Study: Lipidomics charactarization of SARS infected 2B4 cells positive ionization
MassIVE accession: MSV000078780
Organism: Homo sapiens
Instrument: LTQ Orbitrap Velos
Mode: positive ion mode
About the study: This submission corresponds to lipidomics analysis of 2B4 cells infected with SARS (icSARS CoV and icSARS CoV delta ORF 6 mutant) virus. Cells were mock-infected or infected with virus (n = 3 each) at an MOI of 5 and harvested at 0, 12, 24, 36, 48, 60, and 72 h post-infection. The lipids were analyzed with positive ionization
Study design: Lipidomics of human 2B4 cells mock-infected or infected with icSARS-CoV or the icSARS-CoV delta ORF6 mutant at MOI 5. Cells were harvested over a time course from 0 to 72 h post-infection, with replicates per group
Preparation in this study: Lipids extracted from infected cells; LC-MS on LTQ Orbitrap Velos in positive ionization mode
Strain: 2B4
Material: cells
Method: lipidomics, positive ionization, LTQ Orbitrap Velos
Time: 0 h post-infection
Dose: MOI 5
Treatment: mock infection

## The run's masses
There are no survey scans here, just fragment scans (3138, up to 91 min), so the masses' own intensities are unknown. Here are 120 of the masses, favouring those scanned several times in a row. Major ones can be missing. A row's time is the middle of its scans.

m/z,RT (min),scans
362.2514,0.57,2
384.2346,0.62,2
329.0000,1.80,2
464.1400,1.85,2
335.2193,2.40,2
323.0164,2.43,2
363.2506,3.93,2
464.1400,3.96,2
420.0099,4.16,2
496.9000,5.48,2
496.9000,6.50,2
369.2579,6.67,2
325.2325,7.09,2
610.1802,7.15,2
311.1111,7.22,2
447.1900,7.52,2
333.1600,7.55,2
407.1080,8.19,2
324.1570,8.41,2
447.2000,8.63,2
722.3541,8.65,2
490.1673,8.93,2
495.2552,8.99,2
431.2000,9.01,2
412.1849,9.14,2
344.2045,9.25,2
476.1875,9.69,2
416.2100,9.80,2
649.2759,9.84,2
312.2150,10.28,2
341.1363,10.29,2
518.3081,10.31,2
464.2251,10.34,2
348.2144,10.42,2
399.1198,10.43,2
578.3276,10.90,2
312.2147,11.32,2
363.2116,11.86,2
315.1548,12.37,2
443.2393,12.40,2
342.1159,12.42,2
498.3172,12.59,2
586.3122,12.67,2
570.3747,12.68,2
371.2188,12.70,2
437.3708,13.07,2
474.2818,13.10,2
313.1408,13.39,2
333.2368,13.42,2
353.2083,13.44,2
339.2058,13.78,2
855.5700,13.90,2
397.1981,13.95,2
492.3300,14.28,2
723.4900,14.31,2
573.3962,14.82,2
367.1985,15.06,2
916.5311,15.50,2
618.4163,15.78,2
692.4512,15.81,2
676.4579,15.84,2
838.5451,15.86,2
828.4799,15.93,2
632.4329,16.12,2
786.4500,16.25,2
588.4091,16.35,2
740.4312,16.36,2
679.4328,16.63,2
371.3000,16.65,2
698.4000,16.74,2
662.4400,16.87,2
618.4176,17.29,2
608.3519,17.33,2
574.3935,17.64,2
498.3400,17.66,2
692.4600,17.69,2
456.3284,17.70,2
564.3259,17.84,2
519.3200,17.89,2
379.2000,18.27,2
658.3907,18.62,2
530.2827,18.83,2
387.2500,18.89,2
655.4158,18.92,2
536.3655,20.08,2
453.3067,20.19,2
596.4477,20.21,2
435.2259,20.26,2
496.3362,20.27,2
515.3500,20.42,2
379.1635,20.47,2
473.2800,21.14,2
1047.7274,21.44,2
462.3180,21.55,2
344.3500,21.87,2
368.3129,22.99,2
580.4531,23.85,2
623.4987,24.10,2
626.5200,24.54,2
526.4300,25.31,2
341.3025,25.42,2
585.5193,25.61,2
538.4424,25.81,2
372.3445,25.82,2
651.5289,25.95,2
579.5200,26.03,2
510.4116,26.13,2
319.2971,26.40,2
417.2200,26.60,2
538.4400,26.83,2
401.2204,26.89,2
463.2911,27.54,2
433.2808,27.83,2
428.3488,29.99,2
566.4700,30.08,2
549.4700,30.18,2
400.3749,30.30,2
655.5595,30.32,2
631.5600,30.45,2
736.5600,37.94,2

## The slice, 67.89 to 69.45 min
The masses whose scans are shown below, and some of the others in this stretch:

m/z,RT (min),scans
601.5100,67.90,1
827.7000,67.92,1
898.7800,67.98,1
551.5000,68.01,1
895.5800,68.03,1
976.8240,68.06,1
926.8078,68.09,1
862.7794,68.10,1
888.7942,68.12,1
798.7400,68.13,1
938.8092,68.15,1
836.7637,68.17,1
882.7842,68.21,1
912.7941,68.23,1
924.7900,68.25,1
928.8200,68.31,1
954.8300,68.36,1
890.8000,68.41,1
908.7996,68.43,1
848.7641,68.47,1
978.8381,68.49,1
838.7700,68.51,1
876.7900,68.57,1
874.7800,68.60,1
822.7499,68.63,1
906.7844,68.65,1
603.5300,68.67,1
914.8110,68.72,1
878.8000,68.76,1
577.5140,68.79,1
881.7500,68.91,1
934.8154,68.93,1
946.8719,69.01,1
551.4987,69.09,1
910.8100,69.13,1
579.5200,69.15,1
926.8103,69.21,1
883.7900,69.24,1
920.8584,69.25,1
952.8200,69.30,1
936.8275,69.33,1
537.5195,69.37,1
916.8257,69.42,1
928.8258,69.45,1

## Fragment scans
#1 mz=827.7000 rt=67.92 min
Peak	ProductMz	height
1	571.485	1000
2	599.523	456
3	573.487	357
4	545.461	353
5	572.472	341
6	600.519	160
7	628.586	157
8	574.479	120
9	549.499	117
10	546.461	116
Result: Best ion formula, uncertain: C51H96NaO6+. This scan alone may not settle the call.

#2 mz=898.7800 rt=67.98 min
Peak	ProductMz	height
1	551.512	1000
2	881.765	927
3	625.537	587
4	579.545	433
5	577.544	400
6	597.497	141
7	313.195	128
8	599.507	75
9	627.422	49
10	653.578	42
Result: Best ion formula, uncertain: C57H104NO6+.

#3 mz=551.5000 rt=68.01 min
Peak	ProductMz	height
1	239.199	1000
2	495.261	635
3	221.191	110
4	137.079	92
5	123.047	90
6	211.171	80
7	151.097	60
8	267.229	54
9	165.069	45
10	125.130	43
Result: Best ion formula, uncertain: C35H67O4+.
Annotated peaks:
  239.199 = C15H27O2+
  267.229 = C17H31O2+

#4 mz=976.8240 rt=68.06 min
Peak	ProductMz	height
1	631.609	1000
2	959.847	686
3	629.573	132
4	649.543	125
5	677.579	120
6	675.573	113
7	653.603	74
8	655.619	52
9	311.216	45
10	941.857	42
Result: Best ion formula, uncertain: C63H110NO6+. This scan alone may not settle the call.

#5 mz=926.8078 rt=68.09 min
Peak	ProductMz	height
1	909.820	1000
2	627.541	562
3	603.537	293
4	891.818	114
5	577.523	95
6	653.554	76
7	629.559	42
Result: Best ion formula, uncertain: C59H108NO6+. This scan alone may not settle the call.

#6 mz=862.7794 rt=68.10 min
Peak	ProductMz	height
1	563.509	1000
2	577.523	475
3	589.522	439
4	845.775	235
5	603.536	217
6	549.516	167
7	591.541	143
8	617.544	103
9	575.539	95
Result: Best ion formula, uncertain: C54H104NO6+.

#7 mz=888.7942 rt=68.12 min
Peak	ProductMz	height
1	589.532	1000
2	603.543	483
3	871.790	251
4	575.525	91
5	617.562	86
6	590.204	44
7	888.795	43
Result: Ion formula C56H106NO6+; adduct and structure open. This scan alone may not settle the call.

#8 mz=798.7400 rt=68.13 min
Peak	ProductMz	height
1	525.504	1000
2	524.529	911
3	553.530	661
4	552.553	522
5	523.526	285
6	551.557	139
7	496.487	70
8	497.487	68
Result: Best ion formula, uncertain: C49H98NO6+. What was isolated is the M+2 isotope of that ion.

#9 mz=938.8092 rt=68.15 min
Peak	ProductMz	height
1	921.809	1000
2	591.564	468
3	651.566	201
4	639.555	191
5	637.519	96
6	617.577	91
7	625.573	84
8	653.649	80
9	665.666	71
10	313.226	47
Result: Best ion formula, uncertain: C60H108NO6+.
Annotated peaks:
  591.564 = C39H75O3+
  625.573 = C39H77O5+
  639.555 = C42H73NO3+•
  651.566 = C44H75O3+
  921.809 = C60H107NO5+•

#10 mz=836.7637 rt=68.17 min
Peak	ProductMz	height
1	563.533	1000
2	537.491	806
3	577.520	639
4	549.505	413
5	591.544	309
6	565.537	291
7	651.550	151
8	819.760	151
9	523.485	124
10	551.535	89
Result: Ion formula C52H102NO6+; adduct and structure open.

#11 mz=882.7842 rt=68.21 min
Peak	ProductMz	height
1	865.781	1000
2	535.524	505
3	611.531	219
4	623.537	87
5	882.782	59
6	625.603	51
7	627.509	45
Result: Best ion formula, uncertain: C57H104NO5+. This scan alone may not settle the call.
Annotated peaks:
  623.537 = C42H71O3+
  865.781 = C57H103NO4+•
  882.782 = precursor

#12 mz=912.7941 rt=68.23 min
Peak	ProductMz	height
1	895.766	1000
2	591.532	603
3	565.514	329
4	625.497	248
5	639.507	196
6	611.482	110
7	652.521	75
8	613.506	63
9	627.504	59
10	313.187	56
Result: Best ion formula, uncertain: C58H106NO6+.
Annotated peaks:
  565.514 = C36H69O4+
  591.532 = C38H71O4+
  895.766 = C58H103O6+ loss of NH3

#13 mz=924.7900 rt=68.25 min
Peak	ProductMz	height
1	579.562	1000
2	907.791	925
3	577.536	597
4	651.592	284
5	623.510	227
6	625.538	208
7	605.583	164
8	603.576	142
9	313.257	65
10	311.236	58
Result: Ion formula C59H106NO6+; adduct and structure open. This scan alone may not settle the call.
Annotated peaks:
  311.236 = C22H31O+
  605.583 = C40H77O3+
  623.510 = C37H69NO6+•
  651.592 = C44H77NO2+•
  907.791 = C59H105NO5+•

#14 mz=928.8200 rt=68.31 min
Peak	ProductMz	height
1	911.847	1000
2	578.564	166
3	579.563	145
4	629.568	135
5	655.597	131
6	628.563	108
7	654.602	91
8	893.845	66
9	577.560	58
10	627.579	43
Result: Best ion formula, uncertain: C59H108NO6+. What was isolated is the M+2 isotope of that ion.

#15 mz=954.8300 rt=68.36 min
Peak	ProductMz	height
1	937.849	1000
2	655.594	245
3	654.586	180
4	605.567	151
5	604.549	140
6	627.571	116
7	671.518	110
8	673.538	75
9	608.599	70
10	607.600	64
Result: Best ion formula, uncertain: C61H110NO6+. What was isolated is the M+2 isotope of that ion.

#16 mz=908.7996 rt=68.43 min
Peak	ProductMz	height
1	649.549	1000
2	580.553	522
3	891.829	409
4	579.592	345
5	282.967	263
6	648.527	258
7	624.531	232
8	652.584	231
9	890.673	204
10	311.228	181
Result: Best ion formula, uncertain: C59H106NO5+.
Annotated peaks:
  580.553 = C41H72O+•
  624.531 = C41H70NO3+
  649.549 = C44H73O3+
  652.584 = C40H78NO5+

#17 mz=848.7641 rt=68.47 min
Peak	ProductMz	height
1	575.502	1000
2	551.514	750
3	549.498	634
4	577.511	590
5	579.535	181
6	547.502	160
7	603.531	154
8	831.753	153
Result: Ion formula C53H102NO6+; adduct and structure open. This scan alone may not settle the call.

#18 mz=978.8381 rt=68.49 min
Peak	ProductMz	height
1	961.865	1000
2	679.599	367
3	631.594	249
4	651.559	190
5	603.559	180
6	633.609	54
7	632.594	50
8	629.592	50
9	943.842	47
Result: Best ion formula, uncertain: C63H112NO6+. This scan alone may not settle the call. Much of the strong signal is not assigned to this ion.

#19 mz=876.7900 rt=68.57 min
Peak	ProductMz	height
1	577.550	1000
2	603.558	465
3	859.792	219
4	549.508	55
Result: Best ion formula, uncertain: C55H106NO6+.
Annotated peaks:
  577.550 = C38H73O3+
  859.792 = C55H105NO5+•

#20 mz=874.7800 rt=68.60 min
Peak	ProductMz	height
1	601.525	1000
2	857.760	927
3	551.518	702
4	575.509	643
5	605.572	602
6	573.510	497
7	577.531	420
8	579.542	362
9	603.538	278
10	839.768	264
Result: Best ion formula, uncertain: C55H104NO6+. Likely class: Glycerolipids.
Annotated peaks:
  573.510 = C37H67NO3+•
  839.768 = C55H101NO4+•

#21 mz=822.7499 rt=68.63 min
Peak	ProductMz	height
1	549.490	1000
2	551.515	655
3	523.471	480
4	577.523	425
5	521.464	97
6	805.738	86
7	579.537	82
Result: Ion formula C51H100NO6+; adduct and structure open.

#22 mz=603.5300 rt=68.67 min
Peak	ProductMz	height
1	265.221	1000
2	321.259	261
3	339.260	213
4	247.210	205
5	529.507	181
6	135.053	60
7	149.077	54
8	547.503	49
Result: Best ion formula, uncertain: C39H71O4+. Much of the strong signal is not assigned to this ion.

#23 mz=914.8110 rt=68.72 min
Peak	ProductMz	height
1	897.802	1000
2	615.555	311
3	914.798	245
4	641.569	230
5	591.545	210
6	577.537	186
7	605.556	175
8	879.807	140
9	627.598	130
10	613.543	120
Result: Best ion formula, uncertain: C58H108NO6+.

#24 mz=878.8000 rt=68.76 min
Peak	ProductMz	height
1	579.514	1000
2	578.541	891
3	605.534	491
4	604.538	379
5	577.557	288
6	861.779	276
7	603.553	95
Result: Best ion formula, uncertain: C55H106NO6+. What was isolated is the M+2 isotope of that ion.

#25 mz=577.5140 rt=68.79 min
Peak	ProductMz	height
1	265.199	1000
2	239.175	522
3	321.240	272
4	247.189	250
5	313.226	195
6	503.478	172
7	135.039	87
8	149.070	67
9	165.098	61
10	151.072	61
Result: Best ion formula, uncertain: C37H69O4+. This scan alone may not settle the call.

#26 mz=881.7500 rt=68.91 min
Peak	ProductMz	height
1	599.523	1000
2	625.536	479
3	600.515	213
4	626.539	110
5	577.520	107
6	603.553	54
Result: Ion C55H102NaO6+, likely [M+Na]+ of C55H102O6; structure open. This scan alone may not settle the call.
Annotated peaks:
  599.523 = C36H71O6+
  603.553 = C36H75O6+

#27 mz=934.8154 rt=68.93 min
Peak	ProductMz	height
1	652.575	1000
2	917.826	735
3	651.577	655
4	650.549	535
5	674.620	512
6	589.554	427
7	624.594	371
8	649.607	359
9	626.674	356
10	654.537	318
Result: Best ion formula, uncertain: C61H108NO5+.
Annotated peaks:
  649.607 = C42H81O4+
  650.549 = C43H72NO3+
  652.575 = C44H76O3+•
  674.620 = C47H80NO+

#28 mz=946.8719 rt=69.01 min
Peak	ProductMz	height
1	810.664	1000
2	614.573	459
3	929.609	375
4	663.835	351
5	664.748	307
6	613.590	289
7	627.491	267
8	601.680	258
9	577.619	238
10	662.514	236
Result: Best ion formula, uncertain: C60H116NO6+.

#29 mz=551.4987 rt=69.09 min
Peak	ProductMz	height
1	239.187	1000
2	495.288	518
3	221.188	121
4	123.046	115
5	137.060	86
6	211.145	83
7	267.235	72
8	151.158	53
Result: Ion formula C35H67O4+; adduct and structure open. This scan alone may not settle the call.

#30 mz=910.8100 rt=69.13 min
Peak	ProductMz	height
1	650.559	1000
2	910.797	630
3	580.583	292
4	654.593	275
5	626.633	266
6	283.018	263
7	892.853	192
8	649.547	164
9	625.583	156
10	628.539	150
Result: Best ion formula, uncertain: C59H108NO5+. Another ion of the same compound would help confirm this.
Annotated peaks:
  626.633 = C44H82O+•
  628.539 = C41H72O4+•
  650.559 = C44H74O3+•
  654.593 = C44H78O3+•

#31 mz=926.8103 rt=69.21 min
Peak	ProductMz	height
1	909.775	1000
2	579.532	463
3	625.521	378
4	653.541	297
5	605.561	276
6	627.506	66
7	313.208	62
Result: Ion formula C59H108NO6+; adduct and structure open.

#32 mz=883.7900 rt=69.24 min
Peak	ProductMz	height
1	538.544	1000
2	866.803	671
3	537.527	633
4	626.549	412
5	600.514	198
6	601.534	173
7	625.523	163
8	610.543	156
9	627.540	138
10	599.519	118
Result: Best ion formula, uncertain: C57H104NO5+. What was isolated is the M+1 isotope of that ion.

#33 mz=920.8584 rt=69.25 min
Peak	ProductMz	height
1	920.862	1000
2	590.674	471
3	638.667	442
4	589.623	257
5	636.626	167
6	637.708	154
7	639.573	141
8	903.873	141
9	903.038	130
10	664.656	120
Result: Best ion formula, uncertain: C58H114NO6+.

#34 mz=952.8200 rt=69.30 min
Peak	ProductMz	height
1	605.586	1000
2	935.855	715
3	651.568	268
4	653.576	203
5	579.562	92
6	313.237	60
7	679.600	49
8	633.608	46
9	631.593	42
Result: Best ion formula, uncertain: C61H110NO6+. This scan alone may not settle the call.
Annotated peaks:
  313.237 = C18H33O4+
  605.586 = C43H75N+•
  651.568 = C44H75O3+
  679.600 = C46H79O3+

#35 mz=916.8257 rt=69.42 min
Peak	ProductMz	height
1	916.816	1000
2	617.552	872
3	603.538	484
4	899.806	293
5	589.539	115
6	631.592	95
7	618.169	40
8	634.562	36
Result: Ion formula C58H110NO6+; adduct and structure open. Likely class: Glycerolipids.

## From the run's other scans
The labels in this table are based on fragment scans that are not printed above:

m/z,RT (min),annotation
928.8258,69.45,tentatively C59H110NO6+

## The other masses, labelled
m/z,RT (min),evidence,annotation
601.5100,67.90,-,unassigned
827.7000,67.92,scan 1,tentatively C51H96NaO6+
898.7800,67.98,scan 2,tentatively C57H104NO6+
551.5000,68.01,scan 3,tentatively C35H67O4+
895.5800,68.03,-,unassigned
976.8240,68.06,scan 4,tentatively C63H110NO6+
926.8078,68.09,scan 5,tentatively C59H108NO6+
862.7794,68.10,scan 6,tentatively C54H104NO6+
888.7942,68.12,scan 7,probably C56H106NO6+
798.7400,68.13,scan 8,perhaps an isotope peak of C49H98NO6+
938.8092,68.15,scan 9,tentatively C60H108NO6+
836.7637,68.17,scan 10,probably C52H102NO6+
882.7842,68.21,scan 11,tentatively C57H104NO5+
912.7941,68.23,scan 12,tentatively C58H106NO6+
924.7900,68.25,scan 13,probably C59H106NO6+
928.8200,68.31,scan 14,perhaps an isotope peak of C59H108NO6+
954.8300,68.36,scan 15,perhaps an isotope peak of C61H110NO6+
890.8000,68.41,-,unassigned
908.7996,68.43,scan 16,tentatively C59H106NO5+
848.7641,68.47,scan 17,probably C53H102NO6+
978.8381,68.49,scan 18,tentatively C63H112NO6+ (the spectrum may be mixed)
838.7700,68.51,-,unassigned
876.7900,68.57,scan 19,tentatively C55H106NO6+
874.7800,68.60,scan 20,tentatively C55H104NO6+
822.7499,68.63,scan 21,probably C51H100NO6+
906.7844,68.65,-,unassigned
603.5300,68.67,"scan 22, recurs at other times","tentatively C39H71O4+ (the spectrum may be mixed) (perhaps background, or a peak's tail)"
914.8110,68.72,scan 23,tentatively C58H108NO6+
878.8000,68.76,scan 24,perhaps an isotope peak of C55H106NO6+
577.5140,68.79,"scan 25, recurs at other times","tentatively C37H69O4+ (perhaps background, or a peak's tail)"
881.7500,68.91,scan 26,probably C55H102O6 [M+Na]+
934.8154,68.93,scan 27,tentatively C61H108NO5+
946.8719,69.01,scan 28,tentatively C60H116NO6+
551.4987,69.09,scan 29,probably C35H67O4+
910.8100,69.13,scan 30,tentatively C59H108NO5+
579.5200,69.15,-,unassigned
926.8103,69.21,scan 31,probably C59H108NO6+
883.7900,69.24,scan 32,perhaps an isotope peak of C57H104NO5+
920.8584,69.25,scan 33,tentatively C58H114NO6+
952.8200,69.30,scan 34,tentatively C61H110NO6+
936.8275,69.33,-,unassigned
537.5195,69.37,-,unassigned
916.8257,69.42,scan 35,C58H110NO6+